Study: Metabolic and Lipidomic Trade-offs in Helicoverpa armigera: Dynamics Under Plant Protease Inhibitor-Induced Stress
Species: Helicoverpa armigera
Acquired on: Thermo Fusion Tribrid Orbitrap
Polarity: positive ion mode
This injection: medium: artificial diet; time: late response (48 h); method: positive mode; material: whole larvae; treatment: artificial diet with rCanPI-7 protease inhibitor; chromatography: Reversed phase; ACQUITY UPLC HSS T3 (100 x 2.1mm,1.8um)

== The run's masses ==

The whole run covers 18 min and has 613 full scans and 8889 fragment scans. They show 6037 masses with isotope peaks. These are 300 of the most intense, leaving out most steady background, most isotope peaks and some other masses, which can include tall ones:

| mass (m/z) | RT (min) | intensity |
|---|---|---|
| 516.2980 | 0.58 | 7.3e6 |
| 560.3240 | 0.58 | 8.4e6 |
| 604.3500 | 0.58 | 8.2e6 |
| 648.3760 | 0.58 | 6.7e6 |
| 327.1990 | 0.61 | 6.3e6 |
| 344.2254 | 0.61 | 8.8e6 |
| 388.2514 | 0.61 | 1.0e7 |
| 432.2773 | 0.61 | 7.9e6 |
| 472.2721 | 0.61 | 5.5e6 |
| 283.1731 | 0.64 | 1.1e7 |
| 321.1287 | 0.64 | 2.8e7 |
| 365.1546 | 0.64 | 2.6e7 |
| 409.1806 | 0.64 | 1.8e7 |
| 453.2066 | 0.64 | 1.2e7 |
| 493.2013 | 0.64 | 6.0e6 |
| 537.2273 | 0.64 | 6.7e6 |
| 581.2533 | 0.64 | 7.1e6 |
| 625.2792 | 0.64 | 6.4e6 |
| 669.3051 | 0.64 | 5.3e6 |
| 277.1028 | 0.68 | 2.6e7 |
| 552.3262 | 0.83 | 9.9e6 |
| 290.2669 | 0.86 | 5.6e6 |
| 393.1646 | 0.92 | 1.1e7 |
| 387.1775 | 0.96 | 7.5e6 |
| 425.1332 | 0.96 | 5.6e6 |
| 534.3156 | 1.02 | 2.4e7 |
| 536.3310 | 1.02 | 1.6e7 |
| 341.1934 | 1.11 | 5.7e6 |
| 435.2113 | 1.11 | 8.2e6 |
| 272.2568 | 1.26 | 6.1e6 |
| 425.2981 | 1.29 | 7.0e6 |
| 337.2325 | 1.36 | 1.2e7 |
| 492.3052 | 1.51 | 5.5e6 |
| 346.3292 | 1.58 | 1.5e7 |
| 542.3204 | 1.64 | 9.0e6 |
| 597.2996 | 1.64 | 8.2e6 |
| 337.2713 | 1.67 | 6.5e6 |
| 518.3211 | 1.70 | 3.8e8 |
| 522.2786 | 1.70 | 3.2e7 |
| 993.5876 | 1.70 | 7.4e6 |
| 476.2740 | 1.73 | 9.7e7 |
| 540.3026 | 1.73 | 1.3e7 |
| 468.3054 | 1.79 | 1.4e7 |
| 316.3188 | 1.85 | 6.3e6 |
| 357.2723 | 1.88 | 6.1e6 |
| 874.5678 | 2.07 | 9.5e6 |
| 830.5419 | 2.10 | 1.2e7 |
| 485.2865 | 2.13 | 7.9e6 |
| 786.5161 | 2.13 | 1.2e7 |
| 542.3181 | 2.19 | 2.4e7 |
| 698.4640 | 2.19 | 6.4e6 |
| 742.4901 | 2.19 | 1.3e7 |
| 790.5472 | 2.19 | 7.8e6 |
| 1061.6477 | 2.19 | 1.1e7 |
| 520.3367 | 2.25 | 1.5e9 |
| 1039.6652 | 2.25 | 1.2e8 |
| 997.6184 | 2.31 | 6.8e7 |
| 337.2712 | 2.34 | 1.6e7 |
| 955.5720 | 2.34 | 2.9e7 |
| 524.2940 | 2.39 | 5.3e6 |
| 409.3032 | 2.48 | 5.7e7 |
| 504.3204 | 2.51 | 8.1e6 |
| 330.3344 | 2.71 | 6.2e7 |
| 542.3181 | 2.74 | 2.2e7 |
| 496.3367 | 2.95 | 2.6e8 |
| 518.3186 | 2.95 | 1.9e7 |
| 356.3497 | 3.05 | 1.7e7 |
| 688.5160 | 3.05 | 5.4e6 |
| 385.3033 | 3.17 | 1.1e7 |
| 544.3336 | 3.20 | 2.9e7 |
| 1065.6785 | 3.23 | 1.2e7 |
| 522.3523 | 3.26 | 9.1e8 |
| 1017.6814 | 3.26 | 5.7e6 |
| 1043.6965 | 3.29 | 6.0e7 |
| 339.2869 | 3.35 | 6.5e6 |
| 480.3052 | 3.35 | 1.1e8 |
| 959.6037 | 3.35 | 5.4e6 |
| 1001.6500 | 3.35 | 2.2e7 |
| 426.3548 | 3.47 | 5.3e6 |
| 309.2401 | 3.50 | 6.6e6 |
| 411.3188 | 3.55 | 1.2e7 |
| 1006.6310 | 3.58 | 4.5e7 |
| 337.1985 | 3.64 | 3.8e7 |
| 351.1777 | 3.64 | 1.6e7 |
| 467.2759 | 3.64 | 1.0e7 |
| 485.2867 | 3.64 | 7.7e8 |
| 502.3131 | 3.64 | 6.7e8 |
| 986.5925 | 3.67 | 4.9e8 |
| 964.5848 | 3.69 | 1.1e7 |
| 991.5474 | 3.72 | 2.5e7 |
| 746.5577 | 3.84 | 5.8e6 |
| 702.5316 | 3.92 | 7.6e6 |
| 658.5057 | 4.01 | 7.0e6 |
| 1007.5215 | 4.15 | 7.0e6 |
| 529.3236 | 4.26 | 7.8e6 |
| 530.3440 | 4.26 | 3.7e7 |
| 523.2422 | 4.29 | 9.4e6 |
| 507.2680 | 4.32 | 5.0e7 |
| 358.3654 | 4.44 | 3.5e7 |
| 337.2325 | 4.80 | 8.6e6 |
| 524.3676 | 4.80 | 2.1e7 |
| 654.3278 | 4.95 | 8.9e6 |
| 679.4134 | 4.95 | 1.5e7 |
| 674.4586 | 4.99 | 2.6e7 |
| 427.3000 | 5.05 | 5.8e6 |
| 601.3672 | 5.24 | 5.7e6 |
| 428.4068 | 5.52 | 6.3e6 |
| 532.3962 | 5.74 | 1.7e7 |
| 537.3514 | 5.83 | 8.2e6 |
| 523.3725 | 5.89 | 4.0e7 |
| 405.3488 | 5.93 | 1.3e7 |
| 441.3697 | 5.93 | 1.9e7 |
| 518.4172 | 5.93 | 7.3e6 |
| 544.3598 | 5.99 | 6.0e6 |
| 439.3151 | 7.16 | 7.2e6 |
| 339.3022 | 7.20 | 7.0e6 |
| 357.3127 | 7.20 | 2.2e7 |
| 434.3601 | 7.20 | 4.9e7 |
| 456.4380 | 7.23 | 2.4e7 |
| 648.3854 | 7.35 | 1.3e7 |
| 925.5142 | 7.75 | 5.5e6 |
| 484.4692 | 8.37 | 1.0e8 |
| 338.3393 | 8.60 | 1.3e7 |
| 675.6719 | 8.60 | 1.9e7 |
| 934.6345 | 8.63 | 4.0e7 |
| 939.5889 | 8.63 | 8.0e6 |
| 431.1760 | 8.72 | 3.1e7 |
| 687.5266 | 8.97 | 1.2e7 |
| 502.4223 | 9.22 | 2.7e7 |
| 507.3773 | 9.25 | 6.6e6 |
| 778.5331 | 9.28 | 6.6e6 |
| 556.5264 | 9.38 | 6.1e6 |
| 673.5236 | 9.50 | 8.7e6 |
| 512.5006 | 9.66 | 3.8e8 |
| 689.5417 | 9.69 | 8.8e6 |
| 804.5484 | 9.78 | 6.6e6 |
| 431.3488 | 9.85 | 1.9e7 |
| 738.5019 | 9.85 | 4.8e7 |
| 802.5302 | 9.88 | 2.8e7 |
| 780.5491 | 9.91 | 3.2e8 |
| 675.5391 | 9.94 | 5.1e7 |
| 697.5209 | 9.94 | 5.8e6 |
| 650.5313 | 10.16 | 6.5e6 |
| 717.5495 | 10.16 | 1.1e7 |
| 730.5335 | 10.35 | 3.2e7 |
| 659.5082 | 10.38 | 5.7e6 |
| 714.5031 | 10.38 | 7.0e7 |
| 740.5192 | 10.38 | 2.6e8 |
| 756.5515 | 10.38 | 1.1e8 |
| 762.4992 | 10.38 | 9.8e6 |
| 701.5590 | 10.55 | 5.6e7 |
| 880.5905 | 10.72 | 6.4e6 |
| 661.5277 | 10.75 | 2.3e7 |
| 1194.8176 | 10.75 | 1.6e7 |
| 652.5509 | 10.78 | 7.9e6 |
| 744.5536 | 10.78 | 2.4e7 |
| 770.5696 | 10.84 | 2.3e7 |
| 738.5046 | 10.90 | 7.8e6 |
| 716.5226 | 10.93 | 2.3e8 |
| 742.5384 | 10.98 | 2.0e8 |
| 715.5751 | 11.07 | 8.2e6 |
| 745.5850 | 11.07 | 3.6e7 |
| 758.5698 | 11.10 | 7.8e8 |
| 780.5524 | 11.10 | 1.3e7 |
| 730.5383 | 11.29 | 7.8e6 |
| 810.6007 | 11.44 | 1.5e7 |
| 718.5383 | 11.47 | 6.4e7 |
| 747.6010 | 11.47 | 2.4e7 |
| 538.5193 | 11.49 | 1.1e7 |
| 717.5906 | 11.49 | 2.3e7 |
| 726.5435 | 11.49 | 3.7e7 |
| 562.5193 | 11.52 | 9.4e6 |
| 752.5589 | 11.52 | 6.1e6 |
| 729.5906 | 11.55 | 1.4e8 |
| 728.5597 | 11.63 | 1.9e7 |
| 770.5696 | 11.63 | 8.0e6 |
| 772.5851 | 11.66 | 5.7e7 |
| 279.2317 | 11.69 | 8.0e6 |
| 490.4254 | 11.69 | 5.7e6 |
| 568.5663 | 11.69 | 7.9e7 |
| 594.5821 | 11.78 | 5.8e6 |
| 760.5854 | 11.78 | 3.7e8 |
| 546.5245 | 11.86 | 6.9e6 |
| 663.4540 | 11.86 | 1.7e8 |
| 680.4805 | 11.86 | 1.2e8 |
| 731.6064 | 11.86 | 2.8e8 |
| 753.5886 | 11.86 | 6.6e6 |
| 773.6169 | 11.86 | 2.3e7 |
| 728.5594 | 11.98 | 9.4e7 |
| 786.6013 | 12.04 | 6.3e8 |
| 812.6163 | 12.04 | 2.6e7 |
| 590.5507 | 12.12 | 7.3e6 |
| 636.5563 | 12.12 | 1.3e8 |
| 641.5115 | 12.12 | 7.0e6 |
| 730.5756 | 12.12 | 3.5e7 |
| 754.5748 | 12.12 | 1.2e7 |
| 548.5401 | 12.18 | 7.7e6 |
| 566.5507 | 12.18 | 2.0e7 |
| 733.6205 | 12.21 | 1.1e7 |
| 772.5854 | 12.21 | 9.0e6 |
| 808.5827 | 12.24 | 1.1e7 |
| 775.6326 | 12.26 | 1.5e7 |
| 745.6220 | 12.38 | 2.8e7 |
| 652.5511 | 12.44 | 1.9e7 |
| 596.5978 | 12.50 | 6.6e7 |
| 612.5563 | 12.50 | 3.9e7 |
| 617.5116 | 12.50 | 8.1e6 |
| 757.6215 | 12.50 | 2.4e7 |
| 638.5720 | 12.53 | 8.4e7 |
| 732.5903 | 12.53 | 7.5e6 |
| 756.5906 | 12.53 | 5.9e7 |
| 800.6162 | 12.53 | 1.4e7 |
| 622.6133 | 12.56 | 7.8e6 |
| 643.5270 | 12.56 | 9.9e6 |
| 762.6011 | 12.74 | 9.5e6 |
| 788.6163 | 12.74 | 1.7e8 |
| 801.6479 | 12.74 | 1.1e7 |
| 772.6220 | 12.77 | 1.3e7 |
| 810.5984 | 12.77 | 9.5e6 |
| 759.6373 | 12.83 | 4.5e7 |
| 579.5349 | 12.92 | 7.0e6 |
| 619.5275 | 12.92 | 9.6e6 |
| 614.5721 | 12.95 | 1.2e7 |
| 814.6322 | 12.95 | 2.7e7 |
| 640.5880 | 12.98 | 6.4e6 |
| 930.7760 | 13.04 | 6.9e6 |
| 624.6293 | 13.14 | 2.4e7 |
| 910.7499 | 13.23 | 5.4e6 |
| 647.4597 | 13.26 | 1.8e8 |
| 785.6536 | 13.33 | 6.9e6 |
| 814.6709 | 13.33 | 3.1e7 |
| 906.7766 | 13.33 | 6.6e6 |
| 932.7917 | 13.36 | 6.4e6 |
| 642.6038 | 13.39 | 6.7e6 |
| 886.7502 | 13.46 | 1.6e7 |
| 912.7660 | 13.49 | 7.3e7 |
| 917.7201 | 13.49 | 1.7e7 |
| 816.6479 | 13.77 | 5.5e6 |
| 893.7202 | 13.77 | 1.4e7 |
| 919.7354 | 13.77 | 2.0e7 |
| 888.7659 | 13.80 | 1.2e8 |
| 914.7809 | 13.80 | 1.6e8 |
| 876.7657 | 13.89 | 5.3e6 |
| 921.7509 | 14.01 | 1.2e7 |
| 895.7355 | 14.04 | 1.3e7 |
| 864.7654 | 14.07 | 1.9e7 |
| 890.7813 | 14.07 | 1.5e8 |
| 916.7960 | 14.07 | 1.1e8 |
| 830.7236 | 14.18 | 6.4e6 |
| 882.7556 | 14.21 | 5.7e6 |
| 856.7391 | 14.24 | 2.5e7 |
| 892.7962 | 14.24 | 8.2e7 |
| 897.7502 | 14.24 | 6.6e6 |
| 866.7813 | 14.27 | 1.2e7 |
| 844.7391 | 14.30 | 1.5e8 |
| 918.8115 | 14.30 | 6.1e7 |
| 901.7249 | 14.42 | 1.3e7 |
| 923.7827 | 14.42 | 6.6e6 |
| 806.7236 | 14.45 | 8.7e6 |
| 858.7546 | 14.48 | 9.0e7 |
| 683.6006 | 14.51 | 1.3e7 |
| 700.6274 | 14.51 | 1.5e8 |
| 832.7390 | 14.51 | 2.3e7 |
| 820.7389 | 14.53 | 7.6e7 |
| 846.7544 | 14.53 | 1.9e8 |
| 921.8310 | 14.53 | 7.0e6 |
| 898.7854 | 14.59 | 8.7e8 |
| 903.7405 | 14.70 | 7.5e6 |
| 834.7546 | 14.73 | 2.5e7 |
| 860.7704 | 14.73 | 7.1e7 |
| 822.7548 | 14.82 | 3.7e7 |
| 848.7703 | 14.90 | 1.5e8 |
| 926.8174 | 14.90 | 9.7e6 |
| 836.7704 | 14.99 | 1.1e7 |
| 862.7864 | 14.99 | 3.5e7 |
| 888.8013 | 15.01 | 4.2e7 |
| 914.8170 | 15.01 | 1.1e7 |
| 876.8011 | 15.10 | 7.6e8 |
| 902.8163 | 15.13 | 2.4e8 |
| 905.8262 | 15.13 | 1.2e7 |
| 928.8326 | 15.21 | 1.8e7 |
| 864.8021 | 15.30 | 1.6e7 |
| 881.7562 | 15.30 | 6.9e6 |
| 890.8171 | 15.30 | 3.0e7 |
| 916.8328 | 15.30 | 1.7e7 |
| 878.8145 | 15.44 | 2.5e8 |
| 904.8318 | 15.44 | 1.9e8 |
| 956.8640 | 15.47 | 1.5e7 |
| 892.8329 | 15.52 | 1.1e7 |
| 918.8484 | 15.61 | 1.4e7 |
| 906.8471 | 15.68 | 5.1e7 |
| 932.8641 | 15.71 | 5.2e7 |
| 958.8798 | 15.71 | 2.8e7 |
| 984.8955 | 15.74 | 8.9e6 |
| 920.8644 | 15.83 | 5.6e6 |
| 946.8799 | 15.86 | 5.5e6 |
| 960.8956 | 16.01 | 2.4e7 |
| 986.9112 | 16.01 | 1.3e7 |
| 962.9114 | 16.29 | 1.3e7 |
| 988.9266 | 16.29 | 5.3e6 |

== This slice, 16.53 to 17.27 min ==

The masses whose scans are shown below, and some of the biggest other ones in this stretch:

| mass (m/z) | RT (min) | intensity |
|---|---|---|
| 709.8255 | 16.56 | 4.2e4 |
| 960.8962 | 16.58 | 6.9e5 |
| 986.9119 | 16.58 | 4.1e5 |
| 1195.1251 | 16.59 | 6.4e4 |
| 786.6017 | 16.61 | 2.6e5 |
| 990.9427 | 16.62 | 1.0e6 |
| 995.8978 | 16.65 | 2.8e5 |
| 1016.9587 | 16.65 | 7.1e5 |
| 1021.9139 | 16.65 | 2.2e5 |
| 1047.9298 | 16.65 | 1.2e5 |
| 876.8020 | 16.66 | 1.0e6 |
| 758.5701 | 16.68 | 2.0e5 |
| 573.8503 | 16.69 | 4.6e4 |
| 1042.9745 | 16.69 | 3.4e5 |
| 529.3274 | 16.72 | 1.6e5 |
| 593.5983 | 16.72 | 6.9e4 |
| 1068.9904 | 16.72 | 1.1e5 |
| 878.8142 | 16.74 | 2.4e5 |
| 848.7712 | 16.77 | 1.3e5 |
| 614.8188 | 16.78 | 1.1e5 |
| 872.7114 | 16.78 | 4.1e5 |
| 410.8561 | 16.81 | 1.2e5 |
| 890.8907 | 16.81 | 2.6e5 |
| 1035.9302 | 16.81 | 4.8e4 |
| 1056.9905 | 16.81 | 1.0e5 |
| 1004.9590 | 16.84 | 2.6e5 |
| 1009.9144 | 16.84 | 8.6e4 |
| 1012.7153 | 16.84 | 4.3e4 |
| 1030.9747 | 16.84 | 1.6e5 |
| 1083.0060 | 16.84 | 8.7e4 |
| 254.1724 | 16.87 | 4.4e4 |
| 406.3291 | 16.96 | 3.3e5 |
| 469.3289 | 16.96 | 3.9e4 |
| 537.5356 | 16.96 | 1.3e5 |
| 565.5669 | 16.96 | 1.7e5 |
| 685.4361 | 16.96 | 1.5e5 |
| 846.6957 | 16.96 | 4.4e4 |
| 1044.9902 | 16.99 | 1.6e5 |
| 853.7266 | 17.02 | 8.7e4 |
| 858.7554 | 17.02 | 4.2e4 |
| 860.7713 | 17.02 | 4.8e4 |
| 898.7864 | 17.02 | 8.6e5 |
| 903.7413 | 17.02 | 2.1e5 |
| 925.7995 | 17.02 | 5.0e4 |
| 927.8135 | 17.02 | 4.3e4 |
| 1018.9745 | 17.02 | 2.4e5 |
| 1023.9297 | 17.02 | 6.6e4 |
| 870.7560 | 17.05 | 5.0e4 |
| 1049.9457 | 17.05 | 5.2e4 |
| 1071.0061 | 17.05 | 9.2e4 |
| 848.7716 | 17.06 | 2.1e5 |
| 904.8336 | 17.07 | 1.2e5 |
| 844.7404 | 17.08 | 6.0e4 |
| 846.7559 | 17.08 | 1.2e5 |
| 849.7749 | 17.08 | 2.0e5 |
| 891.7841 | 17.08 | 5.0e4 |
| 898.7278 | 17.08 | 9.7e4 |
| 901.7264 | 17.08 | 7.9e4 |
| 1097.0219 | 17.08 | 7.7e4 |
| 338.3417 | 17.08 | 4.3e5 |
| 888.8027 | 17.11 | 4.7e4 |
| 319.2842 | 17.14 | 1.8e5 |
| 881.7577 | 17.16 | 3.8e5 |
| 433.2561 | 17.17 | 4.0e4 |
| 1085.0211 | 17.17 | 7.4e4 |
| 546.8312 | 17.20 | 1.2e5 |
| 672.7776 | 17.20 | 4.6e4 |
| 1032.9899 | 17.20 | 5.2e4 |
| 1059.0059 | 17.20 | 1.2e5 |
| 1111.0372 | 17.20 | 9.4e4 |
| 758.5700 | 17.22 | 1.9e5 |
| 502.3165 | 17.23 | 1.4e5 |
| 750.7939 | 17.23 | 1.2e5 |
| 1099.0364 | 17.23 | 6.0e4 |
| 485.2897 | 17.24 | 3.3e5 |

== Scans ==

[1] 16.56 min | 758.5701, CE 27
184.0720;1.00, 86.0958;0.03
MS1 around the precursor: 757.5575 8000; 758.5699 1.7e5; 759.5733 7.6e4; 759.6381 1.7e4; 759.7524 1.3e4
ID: Fragments are those of a phosphatidylcholine. Mass fits PC 34:2, C42H80NO8P, as [M+H]+.

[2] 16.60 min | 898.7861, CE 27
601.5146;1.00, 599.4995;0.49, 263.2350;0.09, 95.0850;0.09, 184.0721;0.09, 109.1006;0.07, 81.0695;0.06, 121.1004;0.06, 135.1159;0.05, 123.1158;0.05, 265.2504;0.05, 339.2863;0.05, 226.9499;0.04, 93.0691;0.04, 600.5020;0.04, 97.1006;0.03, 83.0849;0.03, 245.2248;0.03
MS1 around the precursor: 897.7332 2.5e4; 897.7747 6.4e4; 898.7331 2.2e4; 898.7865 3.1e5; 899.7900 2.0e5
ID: Ion C57H104NO6+, likely [M+NH4]+ of C57H100O6; structure open. Confidence 0.98. Likely class: Glycerolipids.

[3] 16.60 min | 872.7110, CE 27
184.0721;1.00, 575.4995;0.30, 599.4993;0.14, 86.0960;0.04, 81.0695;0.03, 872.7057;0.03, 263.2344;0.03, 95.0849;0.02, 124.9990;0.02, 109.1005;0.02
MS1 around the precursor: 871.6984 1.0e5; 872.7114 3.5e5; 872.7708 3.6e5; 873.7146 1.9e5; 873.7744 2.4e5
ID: Peaks explained: 575.4995 C37H67O4+, 184.0721 C5H15NO4P+. Ion C50H99NO8P+, likely [M+H]+ of C50H98NO8P; structure open. Confidence 0.95.

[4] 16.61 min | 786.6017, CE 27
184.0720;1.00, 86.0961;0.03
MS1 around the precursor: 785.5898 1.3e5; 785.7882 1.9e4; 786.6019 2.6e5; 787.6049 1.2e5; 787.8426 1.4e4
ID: Ion formula C44H85NO8P+; adduct and structure open. Confidence 1.00.

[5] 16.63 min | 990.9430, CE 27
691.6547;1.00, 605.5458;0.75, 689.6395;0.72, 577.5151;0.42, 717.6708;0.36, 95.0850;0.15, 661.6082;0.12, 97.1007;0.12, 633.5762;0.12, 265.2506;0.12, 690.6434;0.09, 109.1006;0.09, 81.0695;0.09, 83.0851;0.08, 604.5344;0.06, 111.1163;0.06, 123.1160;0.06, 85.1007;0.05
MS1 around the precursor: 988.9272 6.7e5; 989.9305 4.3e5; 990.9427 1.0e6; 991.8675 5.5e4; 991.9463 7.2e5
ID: [M+NH4]+ of TG 60:1, C63H120O6 (rule-based lipid annotation).

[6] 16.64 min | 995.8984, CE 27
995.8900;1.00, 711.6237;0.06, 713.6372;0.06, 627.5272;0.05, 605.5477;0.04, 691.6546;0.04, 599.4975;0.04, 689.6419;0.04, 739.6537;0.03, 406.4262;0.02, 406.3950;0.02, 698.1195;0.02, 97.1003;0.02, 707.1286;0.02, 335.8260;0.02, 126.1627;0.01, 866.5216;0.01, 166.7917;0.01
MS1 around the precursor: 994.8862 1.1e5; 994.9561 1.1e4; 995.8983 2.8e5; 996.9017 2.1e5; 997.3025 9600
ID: Appears at about the same time as scan 5, and the two masses fit one molecule, C63H120O6, as [M+NH4]+ there and [M+Na]+ here. The ion is then C63H120NaO6+.

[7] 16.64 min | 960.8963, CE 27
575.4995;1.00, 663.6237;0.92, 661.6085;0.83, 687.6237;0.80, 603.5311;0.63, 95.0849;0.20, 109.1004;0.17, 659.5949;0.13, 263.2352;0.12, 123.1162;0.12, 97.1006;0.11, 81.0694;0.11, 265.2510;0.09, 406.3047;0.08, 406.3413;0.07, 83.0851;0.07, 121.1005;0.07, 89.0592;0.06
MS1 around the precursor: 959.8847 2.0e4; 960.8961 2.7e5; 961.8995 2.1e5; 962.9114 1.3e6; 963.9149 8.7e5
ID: Lipid: TG 58:2 (C61H114O6, [M+NH4]+).

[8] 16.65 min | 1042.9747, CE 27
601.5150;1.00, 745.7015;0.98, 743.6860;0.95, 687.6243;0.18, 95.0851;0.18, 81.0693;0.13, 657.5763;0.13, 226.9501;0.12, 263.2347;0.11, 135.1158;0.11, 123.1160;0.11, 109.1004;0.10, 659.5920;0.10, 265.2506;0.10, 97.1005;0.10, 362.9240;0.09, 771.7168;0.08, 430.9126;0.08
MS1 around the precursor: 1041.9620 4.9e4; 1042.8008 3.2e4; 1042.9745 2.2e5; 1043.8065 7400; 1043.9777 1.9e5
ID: Ion C67H128NO6+, likely [M+NH4]+ of C67H124O6; structure open. Confidence 0.97. Likely class: Glycerolipids.

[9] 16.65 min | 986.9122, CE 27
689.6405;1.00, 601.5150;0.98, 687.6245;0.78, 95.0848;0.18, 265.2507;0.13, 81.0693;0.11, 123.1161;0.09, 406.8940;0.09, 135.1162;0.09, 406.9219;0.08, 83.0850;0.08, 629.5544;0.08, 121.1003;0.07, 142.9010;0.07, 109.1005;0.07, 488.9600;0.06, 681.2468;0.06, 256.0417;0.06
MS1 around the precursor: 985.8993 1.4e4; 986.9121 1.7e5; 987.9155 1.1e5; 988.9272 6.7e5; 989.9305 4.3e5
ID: Level 3: TG 60:3 | C63H116O6 | [M+NH4]+.

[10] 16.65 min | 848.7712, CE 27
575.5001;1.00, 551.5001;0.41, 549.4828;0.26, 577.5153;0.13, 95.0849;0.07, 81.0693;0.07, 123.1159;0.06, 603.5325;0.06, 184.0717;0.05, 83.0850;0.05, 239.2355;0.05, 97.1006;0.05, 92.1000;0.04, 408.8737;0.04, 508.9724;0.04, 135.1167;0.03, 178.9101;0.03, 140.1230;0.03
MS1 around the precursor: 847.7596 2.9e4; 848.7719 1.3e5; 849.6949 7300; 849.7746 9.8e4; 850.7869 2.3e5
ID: Level 3: TG 50:2 | C53H98O6 | [M+NH4]+. Sum composition; the individual chains are not resolved.

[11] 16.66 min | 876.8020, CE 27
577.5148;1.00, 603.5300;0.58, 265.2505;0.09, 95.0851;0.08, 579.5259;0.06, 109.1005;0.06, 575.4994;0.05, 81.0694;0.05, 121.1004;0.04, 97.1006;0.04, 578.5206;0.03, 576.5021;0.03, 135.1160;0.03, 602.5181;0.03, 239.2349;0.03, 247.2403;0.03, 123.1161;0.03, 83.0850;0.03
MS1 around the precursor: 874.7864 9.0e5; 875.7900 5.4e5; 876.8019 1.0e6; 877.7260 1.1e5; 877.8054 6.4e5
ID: Lipid: TG 52:2 (C55H102O6, [M+NH4]+). Only the total of carbons and double bonds is known.

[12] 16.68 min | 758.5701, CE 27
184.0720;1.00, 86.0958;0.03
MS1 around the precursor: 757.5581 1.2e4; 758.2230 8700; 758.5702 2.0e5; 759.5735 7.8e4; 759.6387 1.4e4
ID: Level 3: PC 34:2 | C42H80NO8P | [M+H]+. Only the total of carbons and double bonds is known.

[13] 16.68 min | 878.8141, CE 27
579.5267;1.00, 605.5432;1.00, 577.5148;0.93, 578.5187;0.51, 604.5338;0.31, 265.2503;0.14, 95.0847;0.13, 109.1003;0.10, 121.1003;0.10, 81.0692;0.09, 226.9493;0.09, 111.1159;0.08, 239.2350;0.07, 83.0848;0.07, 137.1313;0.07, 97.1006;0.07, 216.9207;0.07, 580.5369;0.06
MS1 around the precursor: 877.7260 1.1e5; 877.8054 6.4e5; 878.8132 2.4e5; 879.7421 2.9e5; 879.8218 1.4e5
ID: Lipid: TG 52:1 (C55H104O6, [M+NH4]+). Only the total of carbons and double bonds is known.

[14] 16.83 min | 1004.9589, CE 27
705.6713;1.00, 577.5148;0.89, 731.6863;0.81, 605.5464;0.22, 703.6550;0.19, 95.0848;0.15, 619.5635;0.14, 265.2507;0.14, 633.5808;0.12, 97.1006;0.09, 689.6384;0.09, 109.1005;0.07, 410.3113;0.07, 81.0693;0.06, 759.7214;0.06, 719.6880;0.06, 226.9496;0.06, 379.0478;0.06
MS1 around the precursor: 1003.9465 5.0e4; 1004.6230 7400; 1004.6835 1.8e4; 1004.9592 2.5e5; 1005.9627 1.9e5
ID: Fragment formulas: 731.6863 C48H91O4+, 705.6713 C46H89O4+, 703.6550 C46H87O4+, 605.5464 C39H73O4+, 577.5148 C37H69O4+, 95.0848 C7H11+. Lipid: TG 61:1 (C64H122O6, [M+NH4]+). Sum composition; the individual chains are not resolved.

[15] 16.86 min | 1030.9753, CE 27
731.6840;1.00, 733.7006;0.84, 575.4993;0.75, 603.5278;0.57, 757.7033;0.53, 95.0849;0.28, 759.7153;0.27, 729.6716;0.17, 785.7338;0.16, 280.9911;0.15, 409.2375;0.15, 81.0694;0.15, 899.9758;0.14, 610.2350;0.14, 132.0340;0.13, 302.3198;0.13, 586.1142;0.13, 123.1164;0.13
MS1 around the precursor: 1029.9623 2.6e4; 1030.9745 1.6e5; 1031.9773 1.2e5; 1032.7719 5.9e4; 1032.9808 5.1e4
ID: Best ion formula, uncertain: C66H128NO6+.

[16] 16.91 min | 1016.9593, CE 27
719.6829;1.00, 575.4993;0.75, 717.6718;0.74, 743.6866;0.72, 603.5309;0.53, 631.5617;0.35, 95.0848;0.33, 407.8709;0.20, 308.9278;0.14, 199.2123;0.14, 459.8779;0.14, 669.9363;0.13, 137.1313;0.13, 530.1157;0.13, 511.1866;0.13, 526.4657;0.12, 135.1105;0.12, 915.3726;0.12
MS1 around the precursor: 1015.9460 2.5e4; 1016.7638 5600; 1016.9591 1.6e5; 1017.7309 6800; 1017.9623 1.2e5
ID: Assigned product ions: 719.6829 C47H91O4+, 575.4993 C37H67O4+. [M+NH4]+ of TG 62:2, C65H122O6 (rule-based lipid annotation). Sum composition; the individual chains are not resolved.

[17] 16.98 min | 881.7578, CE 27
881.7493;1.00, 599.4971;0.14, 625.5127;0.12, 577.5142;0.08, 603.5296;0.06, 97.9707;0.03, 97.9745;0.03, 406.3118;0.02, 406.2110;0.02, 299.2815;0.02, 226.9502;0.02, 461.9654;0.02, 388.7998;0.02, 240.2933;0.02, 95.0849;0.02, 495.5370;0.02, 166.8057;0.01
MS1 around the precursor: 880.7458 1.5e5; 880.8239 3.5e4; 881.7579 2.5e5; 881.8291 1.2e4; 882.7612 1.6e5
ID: Ion C55H102NaO6+, likely [M+Na]+ of C55H102O6; structure open. Confidence 0.93. Likely class: Glycerolipids.

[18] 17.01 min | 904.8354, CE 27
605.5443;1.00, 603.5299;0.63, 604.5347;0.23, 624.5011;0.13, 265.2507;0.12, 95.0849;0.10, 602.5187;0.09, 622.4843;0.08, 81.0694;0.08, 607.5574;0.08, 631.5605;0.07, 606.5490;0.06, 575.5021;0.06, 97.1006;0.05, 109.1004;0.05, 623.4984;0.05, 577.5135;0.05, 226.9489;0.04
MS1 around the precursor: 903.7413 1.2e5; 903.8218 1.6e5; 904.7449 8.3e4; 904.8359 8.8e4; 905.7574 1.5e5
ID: Peaks explained: 605.5443 C39H73O4+, 603.5299 C39H71O4+. Lipid: TG 54:2 (C57H106O6, [M+NH4]+).

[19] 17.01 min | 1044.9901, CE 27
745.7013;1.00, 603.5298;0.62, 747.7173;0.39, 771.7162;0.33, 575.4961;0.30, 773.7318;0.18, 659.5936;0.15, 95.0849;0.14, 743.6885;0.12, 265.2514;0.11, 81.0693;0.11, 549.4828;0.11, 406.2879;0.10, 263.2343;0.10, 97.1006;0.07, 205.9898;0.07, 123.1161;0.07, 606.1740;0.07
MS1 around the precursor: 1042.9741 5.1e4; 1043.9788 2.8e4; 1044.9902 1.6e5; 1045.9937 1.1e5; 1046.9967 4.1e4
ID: Best ion formula, uncertain: C67H130NO6+.

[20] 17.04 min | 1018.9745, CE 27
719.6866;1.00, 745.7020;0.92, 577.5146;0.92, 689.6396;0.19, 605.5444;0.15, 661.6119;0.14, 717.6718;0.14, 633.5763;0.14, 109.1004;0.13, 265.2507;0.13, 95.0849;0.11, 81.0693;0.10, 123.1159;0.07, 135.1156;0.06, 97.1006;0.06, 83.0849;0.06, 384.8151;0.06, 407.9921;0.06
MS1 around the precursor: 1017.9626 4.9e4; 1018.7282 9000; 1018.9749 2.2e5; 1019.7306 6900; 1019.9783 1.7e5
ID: Fragments: 745.7020 C49H93O4+, 719.6866 C47H91O4+, 577.5146 C37H69O4+. [M+NH4]+ of TG 62:1, C65H124O6 (rule-based lipid annotation). Only the total of carbons and double bonds is known.

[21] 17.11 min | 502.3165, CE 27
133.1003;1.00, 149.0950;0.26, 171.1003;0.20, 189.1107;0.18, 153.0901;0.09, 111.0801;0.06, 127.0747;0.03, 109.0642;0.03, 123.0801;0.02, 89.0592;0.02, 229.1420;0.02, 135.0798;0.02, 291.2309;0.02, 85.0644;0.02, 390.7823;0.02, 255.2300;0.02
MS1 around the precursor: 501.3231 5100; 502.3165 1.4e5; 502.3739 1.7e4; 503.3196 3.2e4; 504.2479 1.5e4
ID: Level 3: C29H40O6 | [M+NH4]+ | CCCc1ccc(C2OC(C(O)CO)C3OC(c4ccc(CCC)cc4)OC(CCC)C3O2)cc1 or isomer

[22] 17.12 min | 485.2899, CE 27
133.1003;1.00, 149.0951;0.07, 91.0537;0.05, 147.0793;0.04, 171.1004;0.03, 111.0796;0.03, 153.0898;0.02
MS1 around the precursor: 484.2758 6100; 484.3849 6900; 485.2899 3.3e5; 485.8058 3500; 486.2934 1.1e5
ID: Level 3: C29H40O6 | [M+H]+ | CCCc1ccc(C2OC(C(O)CO)C3OC(c4ccc(CCC)cc4)OC(CCC)C3O2)cc1 or isomer

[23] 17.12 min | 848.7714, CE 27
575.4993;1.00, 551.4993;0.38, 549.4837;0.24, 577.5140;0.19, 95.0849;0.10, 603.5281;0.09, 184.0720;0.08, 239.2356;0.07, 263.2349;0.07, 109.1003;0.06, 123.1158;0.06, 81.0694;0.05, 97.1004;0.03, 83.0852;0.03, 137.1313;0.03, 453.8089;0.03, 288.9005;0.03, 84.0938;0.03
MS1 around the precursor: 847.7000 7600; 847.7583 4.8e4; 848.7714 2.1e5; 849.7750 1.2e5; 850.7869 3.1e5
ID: Assigned product ions: 577.5140 C37H69O4+, 575.4993 C37H67O4+, 551.4993 C35H67O4+, 549.4837 C35H65O4+. [M+NH4]+ of TG 50:2, C53H98O6 (rule-based lipid annotation).

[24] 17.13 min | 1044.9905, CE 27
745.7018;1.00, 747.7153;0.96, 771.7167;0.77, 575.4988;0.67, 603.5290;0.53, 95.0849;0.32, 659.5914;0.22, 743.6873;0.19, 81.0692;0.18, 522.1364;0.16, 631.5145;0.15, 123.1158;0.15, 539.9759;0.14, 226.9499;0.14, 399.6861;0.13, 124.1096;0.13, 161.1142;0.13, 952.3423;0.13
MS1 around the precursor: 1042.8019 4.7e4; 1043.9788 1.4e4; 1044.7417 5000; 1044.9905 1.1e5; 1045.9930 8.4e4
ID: Fragments: 771.7167 C51H95O4+, 747.7153 C49H95O4+, 745.7018 C49H93O4+, 575.4988 C37H67O4+. Ion formula C67H130NO6+; adduct and structure open. Confidence 0.99. Likely class: Glycerolipids.

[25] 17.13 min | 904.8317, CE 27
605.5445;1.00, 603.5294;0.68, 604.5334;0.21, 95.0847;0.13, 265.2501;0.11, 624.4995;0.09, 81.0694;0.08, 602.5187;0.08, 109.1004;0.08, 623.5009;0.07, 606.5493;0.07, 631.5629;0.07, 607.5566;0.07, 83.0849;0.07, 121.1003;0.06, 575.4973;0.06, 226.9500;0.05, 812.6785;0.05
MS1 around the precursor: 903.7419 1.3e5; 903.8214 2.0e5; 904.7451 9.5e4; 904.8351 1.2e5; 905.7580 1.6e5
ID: Fragments: 605.5445 C39H73O4+, 603.5294 C39H71O4+, 265.2501 C18H33O+, 95.0847 C7H11+. Lipid: TG 54:2 (C57H106O6, [M+NH4]+).

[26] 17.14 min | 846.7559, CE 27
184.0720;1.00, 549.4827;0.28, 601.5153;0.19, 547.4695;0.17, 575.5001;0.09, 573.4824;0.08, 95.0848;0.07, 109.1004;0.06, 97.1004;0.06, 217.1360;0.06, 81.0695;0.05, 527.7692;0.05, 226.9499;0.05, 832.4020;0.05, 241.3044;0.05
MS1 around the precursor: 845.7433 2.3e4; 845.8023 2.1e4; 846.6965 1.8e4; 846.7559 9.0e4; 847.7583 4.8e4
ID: Level 3: TG 50:3 | C53H96O6 | [M+NH4]+. Sum composition; the individual chains are not resolved.

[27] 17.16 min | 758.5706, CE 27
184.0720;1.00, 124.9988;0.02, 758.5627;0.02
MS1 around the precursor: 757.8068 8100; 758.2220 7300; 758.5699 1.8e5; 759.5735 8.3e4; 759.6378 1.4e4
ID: phosphatidylcholine; PC 34:2; C42H80NO8P; [M+H]+. Only the total of carbons and double bonds is known.

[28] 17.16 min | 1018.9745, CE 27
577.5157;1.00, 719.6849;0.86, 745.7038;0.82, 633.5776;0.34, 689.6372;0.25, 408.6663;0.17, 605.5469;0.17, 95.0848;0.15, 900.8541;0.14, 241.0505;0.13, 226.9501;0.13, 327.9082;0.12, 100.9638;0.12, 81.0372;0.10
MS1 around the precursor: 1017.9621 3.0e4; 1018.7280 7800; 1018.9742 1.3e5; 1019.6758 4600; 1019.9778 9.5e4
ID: Peaks explained: 745.7038 C49H93O4+, 719.6849 C47H91O4+, 577.5157 C37H69O4+. Lipid: TG 62:1 (C65H124O6, [M+NH4]+).

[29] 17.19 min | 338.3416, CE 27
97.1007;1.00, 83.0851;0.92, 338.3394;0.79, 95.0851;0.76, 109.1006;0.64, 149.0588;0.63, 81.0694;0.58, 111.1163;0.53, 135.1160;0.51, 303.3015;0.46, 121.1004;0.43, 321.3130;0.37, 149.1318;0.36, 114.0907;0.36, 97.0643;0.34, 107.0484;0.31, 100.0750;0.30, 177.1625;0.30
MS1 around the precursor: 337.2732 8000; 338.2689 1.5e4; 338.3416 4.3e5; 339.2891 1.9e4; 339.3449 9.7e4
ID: Peaks explained: 109.1006 C8H13+, 97.1007 C7H13+, 95.0851 C7H11+, 83.0851 C6H11+. Ion formula C22H44NO+; adduct and structure open. Confidence 1.00. Likely class: Fatty Acyls. Possibly formed in the source.

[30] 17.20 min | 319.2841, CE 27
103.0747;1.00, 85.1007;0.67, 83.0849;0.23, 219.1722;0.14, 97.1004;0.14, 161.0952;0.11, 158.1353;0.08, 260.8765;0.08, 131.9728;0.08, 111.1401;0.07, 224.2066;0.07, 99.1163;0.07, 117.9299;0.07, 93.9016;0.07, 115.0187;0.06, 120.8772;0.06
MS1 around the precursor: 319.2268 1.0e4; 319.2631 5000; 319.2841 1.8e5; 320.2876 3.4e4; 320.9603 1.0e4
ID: Ion C18H39O4+, likely [M+H]+ of C18H38O4; structure open. Confidence 0.92.
Ranked candidates for C18H38O4 [M+H]+: 11% 1-[2-[2-(2-methoxyethoxy)ethoxy]ethoxy]undecane, CCCCCCCCCCCOCCOCCOCCOC; 89% other

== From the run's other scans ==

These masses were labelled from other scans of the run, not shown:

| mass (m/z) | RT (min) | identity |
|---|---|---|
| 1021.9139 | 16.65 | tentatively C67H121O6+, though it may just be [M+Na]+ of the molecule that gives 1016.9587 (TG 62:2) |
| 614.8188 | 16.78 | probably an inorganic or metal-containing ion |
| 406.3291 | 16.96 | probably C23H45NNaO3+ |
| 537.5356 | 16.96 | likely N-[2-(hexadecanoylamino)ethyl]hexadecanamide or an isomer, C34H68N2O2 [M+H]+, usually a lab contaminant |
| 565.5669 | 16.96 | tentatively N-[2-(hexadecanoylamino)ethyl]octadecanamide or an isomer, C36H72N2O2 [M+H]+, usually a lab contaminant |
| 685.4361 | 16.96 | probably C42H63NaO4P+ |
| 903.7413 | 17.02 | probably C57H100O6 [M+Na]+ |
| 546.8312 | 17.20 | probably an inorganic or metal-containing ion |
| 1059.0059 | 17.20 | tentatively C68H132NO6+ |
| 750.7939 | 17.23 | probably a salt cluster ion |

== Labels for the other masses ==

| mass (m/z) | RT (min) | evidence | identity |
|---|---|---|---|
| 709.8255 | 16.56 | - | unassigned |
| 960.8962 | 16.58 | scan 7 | TG 58:2, C61H114O6 [M+NH4]+ |
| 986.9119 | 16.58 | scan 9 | TG 60:3, C63H116O6 [M+NH4]+ |
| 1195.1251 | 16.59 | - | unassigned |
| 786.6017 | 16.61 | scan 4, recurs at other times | C44H85NO8P+ (perhaps background, or a peak's tail) |
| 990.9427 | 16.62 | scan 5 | TG 60:1, C63H120O6 [M+NH4]+ |
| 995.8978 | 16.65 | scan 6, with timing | probably [M+Na]+ of the molecule that gives 990.9427 (TG 60:1) |
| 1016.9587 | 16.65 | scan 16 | TG 62:2, C65H122O6 [M+NH4]+ |
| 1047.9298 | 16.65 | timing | probably [M+Na]+ of the molecule that gives 1042.9745 (C67H124O6) |
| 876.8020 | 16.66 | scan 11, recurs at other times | TG 52:2, C55H102O6 [M+NH4]+ (perhaps background, or a peak's tail) |
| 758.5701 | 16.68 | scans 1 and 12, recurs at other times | PC 34:2, C42H80NO8P [M+H]+ (perhaps background, or a peak's tail) |
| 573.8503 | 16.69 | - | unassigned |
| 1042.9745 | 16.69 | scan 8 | probably C67H124O6 [M+NH4]+ |
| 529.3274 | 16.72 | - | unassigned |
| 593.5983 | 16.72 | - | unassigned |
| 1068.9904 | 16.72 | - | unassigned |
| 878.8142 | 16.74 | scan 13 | TG 52:1, C55H104O6 [M+NH4]+ |
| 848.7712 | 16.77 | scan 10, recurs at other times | TG 50:2, C53H98O6 [M+NH4]+ (perhaps background, or a peak's tail) |
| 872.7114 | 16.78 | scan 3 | probably C50H98NO8P [M+H]+ |
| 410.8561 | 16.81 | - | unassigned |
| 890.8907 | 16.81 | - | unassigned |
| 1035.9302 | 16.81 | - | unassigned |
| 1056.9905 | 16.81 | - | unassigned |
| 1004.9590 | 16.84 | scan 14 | TG 61:1, C64H122O6 [M+NH4]+ |
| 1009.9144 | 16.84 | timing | probably [M+Na]+ of the molecule that gives 1004.9590 (TG 61:1) |
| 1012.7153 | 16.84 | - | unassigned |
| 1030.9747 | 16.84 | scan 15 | tentatively C66H128NO6+ |
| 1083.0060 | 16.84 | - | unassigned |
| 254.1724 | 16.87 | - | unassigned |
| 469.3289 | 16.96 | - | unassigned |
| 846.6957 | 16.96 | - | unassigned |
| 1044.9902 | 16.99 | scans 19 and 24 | tentatively C67H130NO6+ |
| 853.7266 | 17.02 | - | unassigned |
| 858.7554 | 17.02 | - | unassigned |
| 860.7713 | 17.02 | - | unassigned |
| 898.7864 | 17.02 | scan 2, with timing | probably [M+NH4]+ of the molecule that gives 903.7413 (C57H100O6) |
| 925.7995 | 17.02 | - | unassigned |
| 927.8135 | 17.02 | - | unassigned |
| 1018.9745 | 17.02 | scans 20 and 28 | TG 62:1, C65H124O6 [M+NH4]+ |
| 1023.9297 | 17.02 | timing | probably [M+Na]+ of the molecule that gives 1018.9745 (TG 62:1) |
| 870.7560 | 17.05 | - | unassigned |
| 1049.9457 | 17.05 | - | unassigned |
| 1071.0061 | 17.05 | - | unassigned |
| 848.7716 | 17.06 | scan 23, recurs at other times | TG 50:2, C53H98O6 [M+NH4]+ (perhaps background, or a peak's tail) |
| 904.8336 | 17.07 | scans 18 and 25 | TG 54:2, C57H106O6 [M+NH4]+ |
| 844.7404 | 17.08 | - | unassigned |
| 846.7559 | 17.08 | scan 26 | TG 50:3, C53H96O6 [M+NH4]+ |
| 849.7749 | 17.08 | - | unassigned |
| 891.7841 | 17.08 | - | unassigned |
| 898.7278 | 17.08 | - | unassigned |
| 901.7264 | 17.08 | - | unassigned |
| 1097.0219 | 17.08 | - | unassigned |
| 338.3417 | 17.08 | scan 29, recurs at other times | C22H44NO+ (perhaps background, or a peak's tail) |
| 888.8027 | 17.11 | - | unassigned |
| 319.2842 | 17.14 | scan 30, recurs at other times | probably C18H38O4 [M+H]+ (perhaps background, or a peak's tail) |
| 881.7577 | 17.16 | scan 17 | probably C55H102O6 [M+Na]+ |
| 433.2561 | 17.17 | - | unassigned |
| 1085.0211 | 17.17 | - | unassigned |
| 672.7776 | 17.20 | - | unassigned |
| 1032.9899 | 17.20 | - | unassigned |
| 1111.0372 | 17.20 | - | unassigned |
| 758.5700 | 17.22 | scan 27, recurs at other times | PC 34:2, C42H80NO8P [M+H]+ (perhaps background, or a peak's tail) |
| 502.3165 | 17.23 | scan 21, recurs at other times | tentatively CCCc1ccc(C2OC(C(O)CO)C3OC(c4ccc(CCC)cc4)OC(CCC)C3O2)cc1 or an isomer, C29H40O6 [M+NH4]+ (perhaps background, or a peak's tail) |
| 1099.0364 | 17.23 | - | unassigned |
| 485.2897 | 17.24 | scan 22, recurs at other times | tentatively CCCc1ccc(C2OC(C(O)CO)C3OC(c4ccc(CCC)cc4)OC(CCC)C3O2)cc1 or an isomer, C29H40O6 [M+H]+ (perhaps background, or a peak's tail) |

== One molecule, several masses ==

- At 16.62 min, 2 masses probably come from one molecule, TG 60:1 (C63H120O6): 990.9427 [M+NH4]+ and 995.8978 [M+Na]+.
- At 16.69 min, 2 masses probably come from one molecule, C67H124O6: 1042.9745 [M+NH4]+ and 1047.9298 [M+Na]+.
- At 16.84 min, 2 masses probably come from one molecule, TG 61:1 (C64H122O6): 1004.9590 [M+NH4]+ and 1009.9144 [M+Na]+.
- At 17.02 min, 2 masses probably come from one molecule, TG 62:1 (C65H124O6): 1018.9745 [M+NH4]+ and 1023.9297 [M+Na]+.
- At 17.02 min, 2 masses probably come from one molecule, C57H100O6: 903.7413 [M+Na]+ and 898.7864 [M+NH4]+.